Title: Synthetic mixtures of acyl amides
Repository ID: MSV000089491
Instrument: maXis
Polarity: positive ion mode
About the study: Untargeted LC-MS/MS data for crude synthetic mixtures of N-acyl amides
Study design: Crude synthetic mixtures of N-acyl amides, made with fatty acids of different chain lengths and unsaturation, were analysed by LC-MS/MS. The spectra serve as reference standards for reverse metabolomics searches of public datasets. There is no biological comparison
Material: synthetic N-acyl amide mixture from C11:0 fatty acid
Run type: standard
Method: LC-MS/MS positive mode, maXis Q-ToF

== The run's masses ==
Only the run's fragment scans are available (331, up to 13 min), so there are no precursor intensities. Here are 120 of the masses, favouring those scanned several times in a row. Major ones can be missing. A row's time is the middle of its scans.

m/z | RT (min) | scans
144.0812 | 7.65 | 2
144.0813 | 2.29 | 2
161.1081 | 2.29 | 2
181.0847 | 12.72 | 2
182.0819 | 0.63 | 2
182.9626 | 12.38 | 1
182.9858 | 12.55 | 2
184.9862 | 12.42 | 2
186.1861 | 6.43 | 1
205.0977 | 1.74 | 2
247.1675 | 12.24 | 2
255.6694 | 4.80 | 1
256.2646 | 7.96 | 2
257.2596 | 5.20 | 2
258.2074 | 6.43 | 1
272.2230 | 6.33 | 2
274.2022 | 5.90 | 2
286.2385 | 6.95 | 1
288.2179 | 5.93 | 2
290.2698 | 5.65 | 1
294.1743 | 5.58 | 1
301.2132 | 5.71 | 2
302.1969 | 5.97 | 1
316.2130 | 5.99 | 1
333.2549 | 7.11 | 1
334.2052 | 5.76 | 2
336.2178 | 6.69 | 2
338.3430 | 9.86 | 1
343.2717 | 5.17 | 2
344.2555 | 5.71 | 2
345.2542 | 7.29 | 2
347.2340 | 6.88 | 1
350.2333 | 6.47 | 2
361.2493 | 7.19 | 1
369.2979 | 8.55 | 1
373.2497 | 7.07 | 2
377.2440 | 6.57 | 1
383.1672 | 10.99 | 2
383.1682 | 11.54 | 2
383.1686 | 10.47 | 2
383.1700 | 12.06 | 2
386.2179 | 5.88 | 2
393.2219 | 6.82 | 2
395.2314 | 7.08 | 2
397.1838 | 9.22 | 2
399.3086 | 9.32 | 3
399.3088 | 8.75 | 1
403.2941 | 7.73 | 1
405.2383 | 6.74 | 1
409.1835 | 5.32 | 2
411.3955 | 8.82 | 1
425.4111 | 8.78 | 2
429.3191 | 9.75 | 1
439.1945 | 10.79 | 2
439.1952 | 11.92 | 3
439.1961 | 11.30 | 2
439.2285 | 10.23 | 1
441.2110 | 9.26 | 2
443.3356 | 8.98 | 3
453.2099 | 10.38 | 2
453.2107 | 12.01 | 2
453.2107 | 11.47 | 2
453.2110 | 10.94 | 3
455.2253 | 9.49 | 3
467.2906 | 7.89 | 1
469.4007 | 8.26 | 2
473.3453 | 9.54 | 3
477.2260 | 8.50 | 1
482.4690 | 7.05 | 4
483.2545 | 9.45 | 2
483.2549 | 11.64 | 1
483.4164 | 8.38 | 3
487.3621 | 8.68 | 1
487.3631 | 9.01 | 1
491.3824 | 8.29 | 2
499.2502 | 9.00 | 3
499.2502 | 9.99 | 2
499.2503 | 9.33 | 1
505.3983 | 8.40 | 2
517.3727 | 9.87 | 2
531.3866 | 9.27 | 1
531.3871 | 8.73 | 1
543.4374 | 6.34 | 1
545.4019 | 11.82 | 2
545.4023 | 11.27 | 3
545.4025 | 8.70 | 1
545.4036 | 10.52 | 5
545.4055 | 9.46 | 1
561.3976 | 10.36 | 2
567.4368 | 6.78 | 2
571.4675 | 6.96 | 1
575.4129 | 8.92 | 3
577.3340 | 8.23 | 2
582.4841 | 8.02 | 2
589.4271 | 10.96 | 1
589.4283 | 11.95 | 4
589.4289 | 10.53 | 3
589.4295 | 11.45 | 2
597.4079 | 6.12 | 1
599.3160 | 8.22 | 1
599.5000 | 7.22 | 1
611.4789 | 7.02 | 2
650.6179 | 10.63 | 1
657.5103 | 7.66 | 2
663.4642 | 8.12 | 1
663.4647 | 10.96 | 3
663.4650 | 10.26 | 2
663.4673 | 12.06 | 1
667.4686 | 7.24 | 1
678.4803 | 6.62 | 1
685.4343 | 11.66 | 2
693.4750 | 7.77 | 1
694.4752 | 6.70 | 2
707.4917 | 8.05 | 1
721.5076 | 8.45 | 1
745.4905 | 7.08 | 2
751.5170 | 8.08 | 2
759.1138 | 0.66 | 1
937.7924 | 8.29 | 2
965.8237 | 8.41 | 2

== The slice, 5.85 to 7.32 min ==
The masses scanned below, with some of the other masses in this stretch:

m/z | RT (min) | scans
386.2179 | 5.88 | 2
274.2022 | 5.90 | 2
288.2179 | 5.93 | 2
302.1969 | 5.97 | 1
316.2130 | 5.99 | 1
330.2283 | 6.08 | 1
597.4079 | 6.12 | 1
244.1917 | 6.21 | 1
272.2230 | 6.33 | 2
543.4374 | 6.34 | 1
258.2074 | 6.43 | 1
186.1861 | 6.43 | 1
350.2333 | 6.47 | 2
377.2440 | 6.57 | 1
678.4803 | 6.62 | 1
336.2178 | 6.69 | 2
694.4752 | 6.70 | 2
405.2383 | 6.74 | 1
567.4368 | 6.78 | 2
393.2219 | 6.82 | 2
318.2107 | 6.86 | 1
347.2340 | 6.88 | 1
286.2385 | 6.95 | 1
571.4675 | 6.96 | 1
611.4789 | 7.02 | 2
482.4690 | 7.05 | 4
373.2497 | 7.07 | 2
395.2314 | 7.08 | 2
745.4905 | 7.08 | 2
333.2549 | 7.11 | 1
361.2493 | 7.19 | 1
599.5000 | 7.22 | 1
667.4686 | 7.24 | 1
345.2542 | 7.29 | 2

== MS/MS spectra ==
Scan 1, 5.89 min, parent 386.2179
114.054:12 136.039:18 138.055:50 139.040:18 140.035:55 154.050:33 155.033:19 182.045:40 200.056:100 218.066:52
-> Low-mass fragments fit 154.050 C7H8NO3+, 140.035 C6H6NO3+, 139.040 C7H7O3+, 138.055 C7H8NO2+. Formula candidates: C19H32NO7+, score 0.34. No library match.

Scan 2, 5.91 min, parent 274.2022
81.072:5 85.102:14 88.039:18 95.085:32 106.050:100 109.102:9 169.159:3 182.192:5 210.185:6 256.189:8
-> C14H28NO4+; most likely C14H27NO4 as [M+H]+. No structure assigned.
Peak formulas, by exact mass:
  85.102 C6H13+
  95.085 C7H11+
  106.050 C3H8NO3+
  109.102 C8H13+
  210.185 C13H24NO+ loss of CH2O2 + H2O
Possible structures for C14H27NO4 [M+H]+ (probability):
  Ser-C11:0, CCCCCCCCCCC(=O)NC(CO)C(=O)O (in silico): 13%
  something else: 87%

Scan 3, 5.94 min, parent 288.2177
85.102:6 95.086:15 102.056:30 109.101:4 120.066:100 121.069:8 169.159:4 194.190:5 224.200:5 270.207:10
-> The ion is C15H30NO4+.
Peak formulas, by exact mass:
  85.102 C6H13+
  95.086 C7H11+
  102.056 C4H8NO2+
  120.066 C4H10NO3+
  169.159 C11H21O+
  270.207 C15H28NO3+ loss of H2O

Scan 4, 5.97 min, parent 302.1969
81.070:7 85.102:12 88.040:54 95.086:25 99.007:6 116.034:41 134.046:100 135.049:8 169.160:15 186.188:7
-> Asp-C11:0, C15H27NO5, [M+H]+, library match (level 2). SMILES CCCCCCCCCCC(=O)NC(CC(=O)O)C(=O)O Branching and double-bond position are not determined by this spectrum.
Peak formulas, by exact mass:
  81.070 C6H9+
  85.102 C6H13+
  88.040 C3H6NO2+
  95.086 C7H11+
  99.007 C4H3O3+
  116.034 C4H6NO3+
  134.046 C4H8NO4+
  169.160 C11H21O+

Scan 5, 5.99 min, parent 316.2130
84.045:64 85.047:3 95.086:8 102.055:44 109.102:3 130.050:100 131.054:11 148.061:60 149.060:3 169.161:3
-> Level 2: Glu-C11:0 | C16H29NO5 | [M+H]+ | CCCCCCCCCCC(=O)NC(CCC(=O)O)C(=O)O Chain isomers are possible.
Peak formulas, by exact mass:
  84.045 C4H6NO+
  95.086 C7H11+
  102.055 C4H8NO2+
  109.102 C8H13+
  130.050 C5H8NO3+
  148.061 C5H10NO4+
  149.060 C9H9O2+

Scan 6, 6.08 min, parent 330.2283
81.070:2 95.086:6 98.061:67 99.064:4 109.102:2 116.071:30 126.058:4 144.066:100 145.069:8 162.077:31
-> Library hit: CCCCCCCCCCC(=O)NC(CCCC(=O)O)C(=O)O; C17H31NO5; [M+H]+. Chain isomers are possible.
Peak formulas, by exact mass:
  81.070 C6H9+
  95.086 C7H11+
  98.061 C5H8NO+
  109.102 C8H13+
  116.071 C5H10NO2+
  144.066 C6H10NO3+
  162.077 C6H12NO4+

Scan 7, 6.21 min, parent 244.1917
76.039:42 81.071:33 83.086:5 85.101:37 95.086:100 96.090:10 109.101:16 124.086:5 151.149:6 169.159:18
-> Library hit: N-Undecanoylglycine; C13H25NO3; [M+H]+; C(CCCC)CCCCCC(=O)NCC(=O)O. Branching and double-bond position are not determined by this spectrum.
Peak formulas, by exact mass:
  76.039 C2H6NO2+
  81.071 C6H9+
  83.086 C6H11+
  85.101 C6H13+
  95.086 C7H11+
  109.101 C8H13+
  151.149 C11H19+ loss of C2H7NO3
  169.159 C11H21O+ loss of C2H5NO2

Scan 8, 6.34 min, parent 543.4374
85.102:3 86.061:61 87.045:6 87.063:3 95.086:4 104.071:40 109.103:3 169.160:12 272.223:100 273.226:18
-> The ion is C30H59N2O6+.
Peak formulas, by exact mass:
  86.061 C4H8NO+
  87.045 C4H7O2+
  104.071 C4H10NO2+
  169.160 C11H21O+
  272.223 C15H30NO3+

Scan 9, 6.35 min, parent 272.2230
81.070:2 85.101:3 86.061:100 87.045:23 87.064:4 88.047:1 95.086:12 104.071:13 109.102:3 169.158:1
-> The ion is C15H30NO3+.
Peak formulas, by exact mass:
  86.061 C4H8NO+
  87.045 C4H7O2+
  95.086 C7H11+
  104.071 C4H10NO2+

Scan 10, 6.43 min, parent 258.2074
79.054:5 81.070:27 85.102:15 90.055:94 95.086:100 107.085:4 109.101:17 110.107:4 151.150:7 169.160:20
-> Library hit: CCCCCCCCCCC(=O)NC(C)C(=O)O; C14H27NO3; [M+H]+. Chain isomers are possible.
Peak formulas, by exact mass:
  79.054 C6H7+
  81.070 C6H9+
  85.102 C6H13+
  90.055 C3H8NO2+
  95.086 C7H11+
  107.085 C8H11+
  109.101 C8H13+
  169.160 C11H21O+ loss of C3H7NO2

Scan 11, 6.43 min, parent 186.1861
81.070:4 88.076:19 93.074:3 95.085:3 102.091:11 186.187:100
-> Ion formula probably C11H24NO+. The call may need more than this one scan.
Peak formulas, by exact mass:
  81.070 C6H9+
  88.076 C4H10NO+ loss of C7H14
  95.085 C7H11+
  102.091 C5H12NO+ loss of C6H12
  186.187 C11H24NO+ (precursor)
Possible structures for C11H23NO [M+H]+ (probability):
  undecanamide, CCCCCCCCCCC(N)=O: 31%
  something else: 69%

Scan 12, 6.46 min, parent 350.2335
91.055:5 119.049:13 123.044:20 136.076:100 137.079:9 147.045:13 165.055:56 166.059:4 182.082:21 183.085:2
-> [M+H]+ of Tyr-C11:0 (C20H31NO4); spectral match. CCCCCCCCCCC(=O)NC(Cc1ccc(O)cc1)C(=O)O Branching and double-bond position are not determined by this spectrum.
Peak formulas, by exact mass:
  91.055 C7H7+
  119.049 C8H7O+
  136.076 C8H10NO+
  147.045 C9H7O2+
  165.055 C9H9O3+
  182.082 C9H12NO3+

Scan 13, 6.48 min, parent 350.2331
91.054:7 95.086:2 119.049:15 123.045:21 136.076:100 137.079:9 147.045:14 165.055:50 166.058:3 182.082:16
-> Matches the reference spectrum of Tyr-C11:0. Formula C20H31NO4, ion [M+H]+, structure N(C(=O)CCCCCCCCCC)C(Cc1ccc(O)cc1)C(=O)O. Chain, branch and double-bond positions are not determined.
Peak formulas, by exact mass:
  91.054 C7H7+
  95.086 C7H11+
  119.049 C8H7O+
  136.076 C8H10NO+
  147.045 C9H7O2+
  165.055 C9H9O3+
  182.082 C9H12NO3+

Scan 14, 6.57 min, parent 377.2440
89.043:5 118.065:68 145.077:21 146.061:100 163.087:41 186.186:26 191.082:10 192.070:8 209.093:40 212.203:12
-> Low-mass fragments fit 145.077 C9H9N2+, 118.065 C8H8N+. No confident formula. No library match.

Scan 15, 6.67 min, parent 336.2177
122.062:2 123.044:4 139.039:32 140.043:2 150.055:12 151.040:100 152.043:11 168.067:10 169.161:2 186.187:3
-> Ion formula probably C19H30NO4+.
Peak formulas, by exact mass:
  139.039 C7H7O3+
  150.055 C8H8NO2+
  151.040 C8H7O3+
  168.067 C8H10NO3+

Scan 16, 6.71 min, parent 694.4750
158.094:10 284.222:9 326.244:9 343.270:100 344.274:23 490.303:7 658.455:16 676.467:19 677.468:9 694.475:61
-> Mass differences fit 2 H2O to 658.455. No confident formula. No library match.

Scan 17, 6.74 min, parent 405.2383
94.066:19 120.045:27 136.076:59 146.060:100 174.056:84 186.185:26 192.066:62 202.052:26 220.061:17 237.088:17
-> Low-mass fragments fit 136.076 C8H10NO+. Often a marker: 136.076 (tyrosine immonium); isomers are possible. No confident formula. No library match.

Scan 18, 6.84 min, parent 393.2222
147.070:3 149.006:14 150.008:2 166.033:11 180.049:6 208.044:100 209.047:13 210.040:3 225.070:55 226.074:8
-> Formula candidates: C21H33N2O3S+, score 0.38. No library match.

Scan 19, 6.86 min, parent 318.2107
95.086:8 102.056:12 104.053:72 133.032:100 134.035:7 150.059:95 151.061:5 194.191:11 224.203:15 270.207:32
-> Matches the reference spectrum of Met-C11:0. Formula C16H31NO3S, ion [M+H]+, structure CCCCCCCCCCC(=O)NC(CCSC)C(=O)O. Chain, branch and double-bond positions are not determined.
Peak formulas, by exact mass:
  95.086 C7H11+
  102.056 C4H8NO2+
  104.053 C4H10NS+
  133.032 C5H9O2S+
  150.059 C5H12NO2S+
  194.191 C13H24N+
  270.207 C15H28NO3+ loss of CH4S

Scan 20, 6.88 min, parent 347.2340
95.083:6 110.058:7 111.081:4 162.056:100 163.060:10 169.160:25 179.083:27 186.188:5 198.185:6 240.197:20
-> C20H31N2O3+; most likely C20H30N2O3 as [M+H]+. No structure assigned.
Peak formulas, by exact mass:
  162.056 C9H8NO2+
  179.083 C9H11N2O2+
  198.185 C12H24NO+
  240.197 C14H26NO2+

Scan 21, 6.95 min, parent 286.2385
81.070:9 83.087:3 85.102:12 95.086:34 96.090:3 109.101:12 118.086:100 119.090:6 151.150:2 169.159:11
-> Putatively Val-C11:0 (C16H31NO3, [M+H]+): CCCCCCCCCCC(=O)NC(C(=O)O)C(C)C The spectrum does not place double bonds or branches.
Peak formulas, by exact mass:
  81.070 C6H9+
  85.102 C6H13+
  95.086 C7H11+
  109.101 C8H13+
  118.086 C5H12NO2+
  169.159 C11H21O+

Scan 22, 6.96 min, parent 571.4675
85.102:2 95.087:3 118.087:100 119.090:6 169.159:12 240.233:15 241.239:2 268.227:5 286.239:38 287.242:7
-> Appears at about the same time as scan 21, and the two masses fit one molecule, C16H31NO3, as [M+H]+ there and [2M+H]+ here. Going by this scan only: Low-mass fragments fit 169.159 C11H21O+, 118.087 C5H12NO2+. No confident formula. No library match.

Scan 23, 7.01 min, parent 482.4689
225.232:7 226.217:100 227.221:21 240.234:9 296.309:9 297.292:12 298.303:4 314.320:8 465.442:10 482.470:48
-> C29H60N3O2+; most likely C29H59N3O2 as [M+H]+. No structure assigned.
Peak formulas, by exact mass:
  225.232 C14H29N2+
  226.217 C14H28NO+
  240.234 C15H30NO+
  465.442 C29H57N2O2+ loss of NH3
  482.470 C29H60N3O2+ (precursor)
Possible structures for C29H59N3O2 [M+H]+ (probability):
  CCCCCCCCCCC(=O)NCCCCNCCCNC(=O)CCCCCCCCCC (in silico): 19%
  something else: 81%

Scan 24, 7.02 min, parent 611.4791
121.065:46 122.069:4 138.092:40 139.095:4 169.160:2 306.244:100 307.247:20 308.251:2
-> Possibly a dimer of the ion at 306.244. Low-mass fragments fit 138.092 C8H12NO+, 121.065 C8H9O+. No confident formula. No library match.

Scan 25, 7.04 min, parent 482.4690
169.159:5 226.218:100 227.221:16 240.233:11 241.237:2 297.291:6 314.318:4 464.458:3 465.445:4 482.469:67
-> C29H60N3O2+; most likely C29H59N3O2 as [M+H]+. No structure assigned. Class: Fatty Acyls.
Peak formulas, by exact mass:
  169.159 C11H21O+
  226.218 C14H28NO+
  240.233 C15H30NO+
  297.291 C18H37N2O+
  482.469 C29H60N3O2+ (precursor)
Possible structures for C29H59N3O2 [M+H]+ (probability):
  CCCCCCCCCCC(=O)NCCCCNCCCNC(=O)CCCCCCCCCC (in silico): 19%
  something else: 81%

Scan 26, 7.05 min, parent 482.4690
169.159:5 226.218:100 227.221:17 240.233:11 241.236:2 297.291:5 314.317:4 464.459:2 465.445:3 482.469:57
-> C29H60N3O2+; most likely C29H59N3O2 as [M+H]+. No structure assigned. Class: Fatty Acyls.
Peak formulas, by exact mass:
  169.159 C11H21O+
  226.218 C14H28NO+
  240.233 C15H30NO+
  297.291 C18H37N2O+
  482.469 C29H60N3O2+ (precursor)
Possible structures for C29H59N3O2 [M+H]+ (probability):
  CCCCCCCCCCC(=O)NCCCCNCCCNC(=O)CCCCCCCCCC (in silico): 19%
  something else: 81%

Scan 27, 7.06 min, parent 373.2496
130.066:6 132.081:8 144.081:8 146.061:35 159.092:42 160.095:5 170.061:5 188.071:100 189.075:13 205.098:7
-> The ion is C22H33N2O3+.
Peak formulas, by exact mass:
  130.066 C9H8N+
  132.081 C9H10N+
  144.081 C10H10N+
  146.061 C9H8NO+
  159.092 C10H11N2+
  170.061 C11H8NO+
  188.071 C11H10NO2+
  205.098 C11H13N2O2+

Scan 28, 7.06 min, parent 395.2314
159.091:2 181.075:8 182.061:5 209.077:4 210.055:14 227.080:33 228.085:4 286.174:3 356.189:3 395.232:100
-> C22H32N2NaO3+; most likely C22H32N2O3 as [M+Na]+. No structure assigned.
Peak formulas, by exact mass:
  181.075 C10H10N2Na+
  182.061 C12H8NO+
  210.055 C13H8NO2+
  227.080 C11H12N2NaO2+
  395.232 C22H32N2NaO3+ (precursor)
Possible structures for C22H32N2O3 [M+Na]+ (probability):
  Trp-C11:0, CCCCCCCCCCC(=O)NC(Cc1c[nH]c2ccccc12)C(=O)O (in silico): 10%
  something else: 90%

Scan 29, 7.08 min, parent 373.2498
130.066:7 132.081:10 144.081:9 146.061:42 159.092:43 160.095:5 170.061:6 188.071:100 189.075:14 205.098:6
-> Elutes with scan 28, and the two masses fit one molecule, C22H32N2O3, as [M+Na]+ there and [M+H]+ here. The ion is then C22H33N2O3+.
Peak formulas, by exact mass:
  130.066 C9H8N+
  132.081 C9H10N+
  144.081 C10H10N+
  146.061 C9H8NO+
  159.092 C10H11N2+
  170.061 C11H8NO+
  188.071 C11H10NO2+
  205.098 C11H13N2O2+

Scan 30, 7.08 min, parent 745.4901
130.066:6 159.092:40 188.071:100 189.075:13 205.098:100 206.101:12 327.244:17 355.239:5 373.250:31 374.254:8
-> Appears at about the same time as scan 28, and the two masses fit one molecule, C22H32N2O3, as [M+Na]+ there and [2M+H]+ here. From this scan alone: Low-mass fragments fit 159.092 C10H11N2+. Often a marker: 159.092 (tryptophan immonium); isomers are possible. No confident formula. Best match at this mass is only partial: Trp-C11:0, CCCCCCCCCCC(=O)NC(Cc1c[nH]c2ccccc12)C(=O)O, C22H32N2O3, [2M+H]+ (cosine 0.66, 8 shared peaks).

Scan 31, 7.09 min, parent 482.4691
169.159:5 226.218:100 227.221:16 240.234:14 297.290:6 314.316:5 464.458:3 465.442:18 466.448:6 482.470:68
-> C29H60N3O2+; most likely C29H59N3O2 as [M+H]+. No structure assigned.
Peak formulas, by exact mass:
  169.159 C11H21O+
  226.218 C14H28NO+
  240.234 C15H30NO+
  297.290 C18H37N2O+
  465.442 C29H57N2O2+ loss of NH3
  482.470 C29H60N3O2+ (precursor)
Possible structures for C29H59N3O2 [M+H]+ (probability):
  CCCCCCCCCCC(=O)NCCCCNCCCNC(=O)CCCCCCCCCC (in silico): 19%
  something else: 81%

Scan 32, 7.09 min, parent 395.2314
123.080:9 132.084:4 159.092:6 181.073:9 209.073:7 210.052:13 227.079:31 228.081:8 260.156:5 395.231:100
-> C22H32N2NaO3+; most likely C22H32N2O3 as [M+Na]+. No structure assigned. This ion alone may not settle the call.
Peak formulas, by exact mass:
  123.080 C8H11O+
  159.092 C10H11N2+
  181.073 C10H10N2Na+
  227.079 C11H12N2NaO2+
  260.156 C20H20+•
  395.231 C22H32N2NaO3+ (precursor)

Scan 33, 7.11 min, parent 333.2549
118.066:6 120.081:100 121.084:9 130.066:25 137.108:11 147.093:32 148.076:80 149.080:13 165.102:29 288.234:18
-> C20H33N2O2+; most likely C20H32N2O2 as [M+H]+. No structure assigned.
Peak formulas, by exact mass:
  118.066 C8H8N+
  120.081 C8H10N+
  130.066 C9H8N+
  137.108 C8H13N2+
  147.093 C9H11N2+
  148.076 C9H10NO+
  165.102 C9H13N2O+
  288.234 C19H30NO+ loss of CH3NO

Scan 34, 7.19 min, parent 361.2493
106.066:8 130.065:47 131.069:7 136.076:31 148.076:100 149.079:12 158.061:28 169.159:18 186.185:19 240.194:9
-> C21H33N2O3+; most likely C21H32N2O3 as [M+H]+. No structure assigned.
Peak formulas, by exact mass:
  106.066 C7H8N+
  130.065 C9H8N+
  136.076 C8H10NO+
  148.076 C9H10NO+
  158.061 C10H8NO+
  169.159 C11H21O+
  186.185 C11H24NO+

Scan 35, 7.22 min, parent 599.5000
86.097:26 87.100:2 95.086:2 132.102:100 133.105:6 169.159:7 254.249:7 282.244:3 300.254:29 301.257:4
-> Low-mass fragments fit 169.159 C11H21O+, 132.102 C6H14NO2+, 86.097 C5H12N+. Often a marker: 86.097 (leucine or isoleucine immonium); isomers are possible. Formula candidates: C34H67N2O6+, score 0.45. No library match.

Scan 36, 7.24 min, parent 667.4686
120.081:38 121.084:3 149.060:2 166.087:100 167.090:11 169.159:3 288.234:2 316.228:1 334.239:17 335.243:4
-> Low-mass fragments fit 166.087 C9H12NO2+, 120.081 C8H10N+. Often a marker: 120.081 (phenylalanine immonium); isomers are possible. No confident formula. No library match.

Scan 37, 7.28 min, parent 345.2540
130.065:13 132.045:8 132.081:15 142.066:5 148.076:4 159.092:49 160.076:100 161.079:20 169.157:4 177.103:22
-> Tentatively N-[2-(5-hydroxy-1H-indol-3-yl)ethyl]undecanamide, CCCCCCCCCCC(=O)NCCc1c[nH]c2ccc(O)cc12 or a related isomer (C21H32N2O2, [M+H]+).
Peak formulas, by exact mass:
  130.065 C9H8N+
  132.045 C8H6NO+
  132.081 C9H10N+
  142.066 C10H8N+
  148.076 C9H10NO+
  159.092 C10H11N2+
  160.076 C10H10NO+
  177.103 C10H13N2O+
Possible structures for C21H32N2O2 [M+H]+ (probability):
  N-[2-(5-hydroxy-1H-indol-3-yl)ethyl]undecanamide, CCCCCCCCCCC(=O)NCCc1c[nH]c2ccc(O)cc12: 41%
  something else: 59%

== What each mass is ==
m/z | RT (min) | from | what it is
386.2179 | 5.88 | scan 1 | unknown
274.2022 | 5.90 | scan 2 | probably C14H27NO4 [M+H]+
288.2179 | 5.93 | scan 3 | C15H30NO4+
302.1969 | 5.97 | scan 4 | putatively Asp-C11:0 or an isomer, C15H27NO5 [M+H]+
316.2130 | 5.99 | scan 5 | putatively Glu-C11:0 or an isomer, C16H29NO5 [M+H]+
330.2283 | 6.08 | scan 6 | putatively CCCCCCCCCCC(=O)NC(CCCC(=O)O)C(=O)O or an isomer, C17H31NO5 [M+H]+
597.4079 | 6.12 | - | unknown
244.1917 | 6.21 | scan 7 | putatively N-Undecanoylglycine or an isomer, C13H25NO3 [M+H]+
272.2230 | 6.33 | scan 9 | C15H30NO3+
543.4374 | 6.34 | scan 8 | C30H59N2O6+
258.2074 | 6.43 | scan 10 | putatively CCCCCCCCCCC(=O)NC(C)C(=O)O or an isomer, C14H27NO3 [M+H]+
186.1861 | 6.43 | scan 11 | tentatively C11H24NO+
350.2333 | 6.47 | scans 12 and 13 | putatively Tyr-C11:0 or an isomer, C20H31NO4 [M+H]+
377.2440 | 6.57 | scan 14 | unknown
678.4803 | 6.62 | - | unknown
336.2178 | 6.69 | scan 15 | tentatively C19H30NO4+
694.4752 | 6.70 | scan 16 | unknown
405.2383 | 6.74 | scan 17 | unknown
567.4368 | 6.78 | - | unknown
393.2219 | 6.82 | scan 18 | unknown
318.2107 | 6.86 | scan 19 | putatively Met-C11:0 or an isomer, C16H31NO3S [M+H]+
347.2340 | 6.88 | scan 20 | probably C20H30N2O3 [M+H]+
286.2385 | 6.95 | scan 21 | putatively Val-C11:0 or an isomer, C16H31NO3 [M+H]+
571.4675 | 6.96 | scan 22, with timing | probably [2M+H]+ of the molecule that gives 286.2385 (putatively Val-C11:0 or an isomer)
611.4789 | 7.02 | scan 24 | unknown
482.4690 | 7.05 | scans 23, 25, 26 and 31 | probably C29H59N3O2 [M+H]+
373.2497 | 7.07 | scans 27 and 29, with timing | probably [M+H]+ of the molecule that gives 395.2314 (C22H32N2O3)
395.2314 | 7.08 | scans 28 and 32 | probably C22H32N2O3 [M+Na]+
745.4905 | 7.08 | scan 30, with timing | probably [2M+H]+ of the molecule that gives 395.2314 (C22H32N2O3)
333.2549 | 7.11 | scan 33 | probably C20H32N2O2 [M+H]+
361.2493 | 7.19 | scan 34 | probably C21H32N2O3 [M+H]+
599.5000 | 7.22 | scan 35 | unknown
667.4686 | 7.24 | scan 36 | unknown
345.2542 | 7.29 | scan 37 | tentatively N-[2-(5-hydroxy-1H-indol-3-yl)ethyl]undecanamide or an isomer, C21H32N2O2 [M+H]+

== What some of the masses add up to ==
- At 6.95 min, 2 masses probably come from one molecule, putatively Val-C11:0 or an isomer (C16H31NO3): 286.2385 [M+H]+ and 571.4675 [2M+H]+.
- At 7.08 min, 3 masses probably come from one molecule, C22H32N2O3: 395.2314 [M+Na]+, 373.2497 [M+H]+ and 745.4905 [2M+H]+.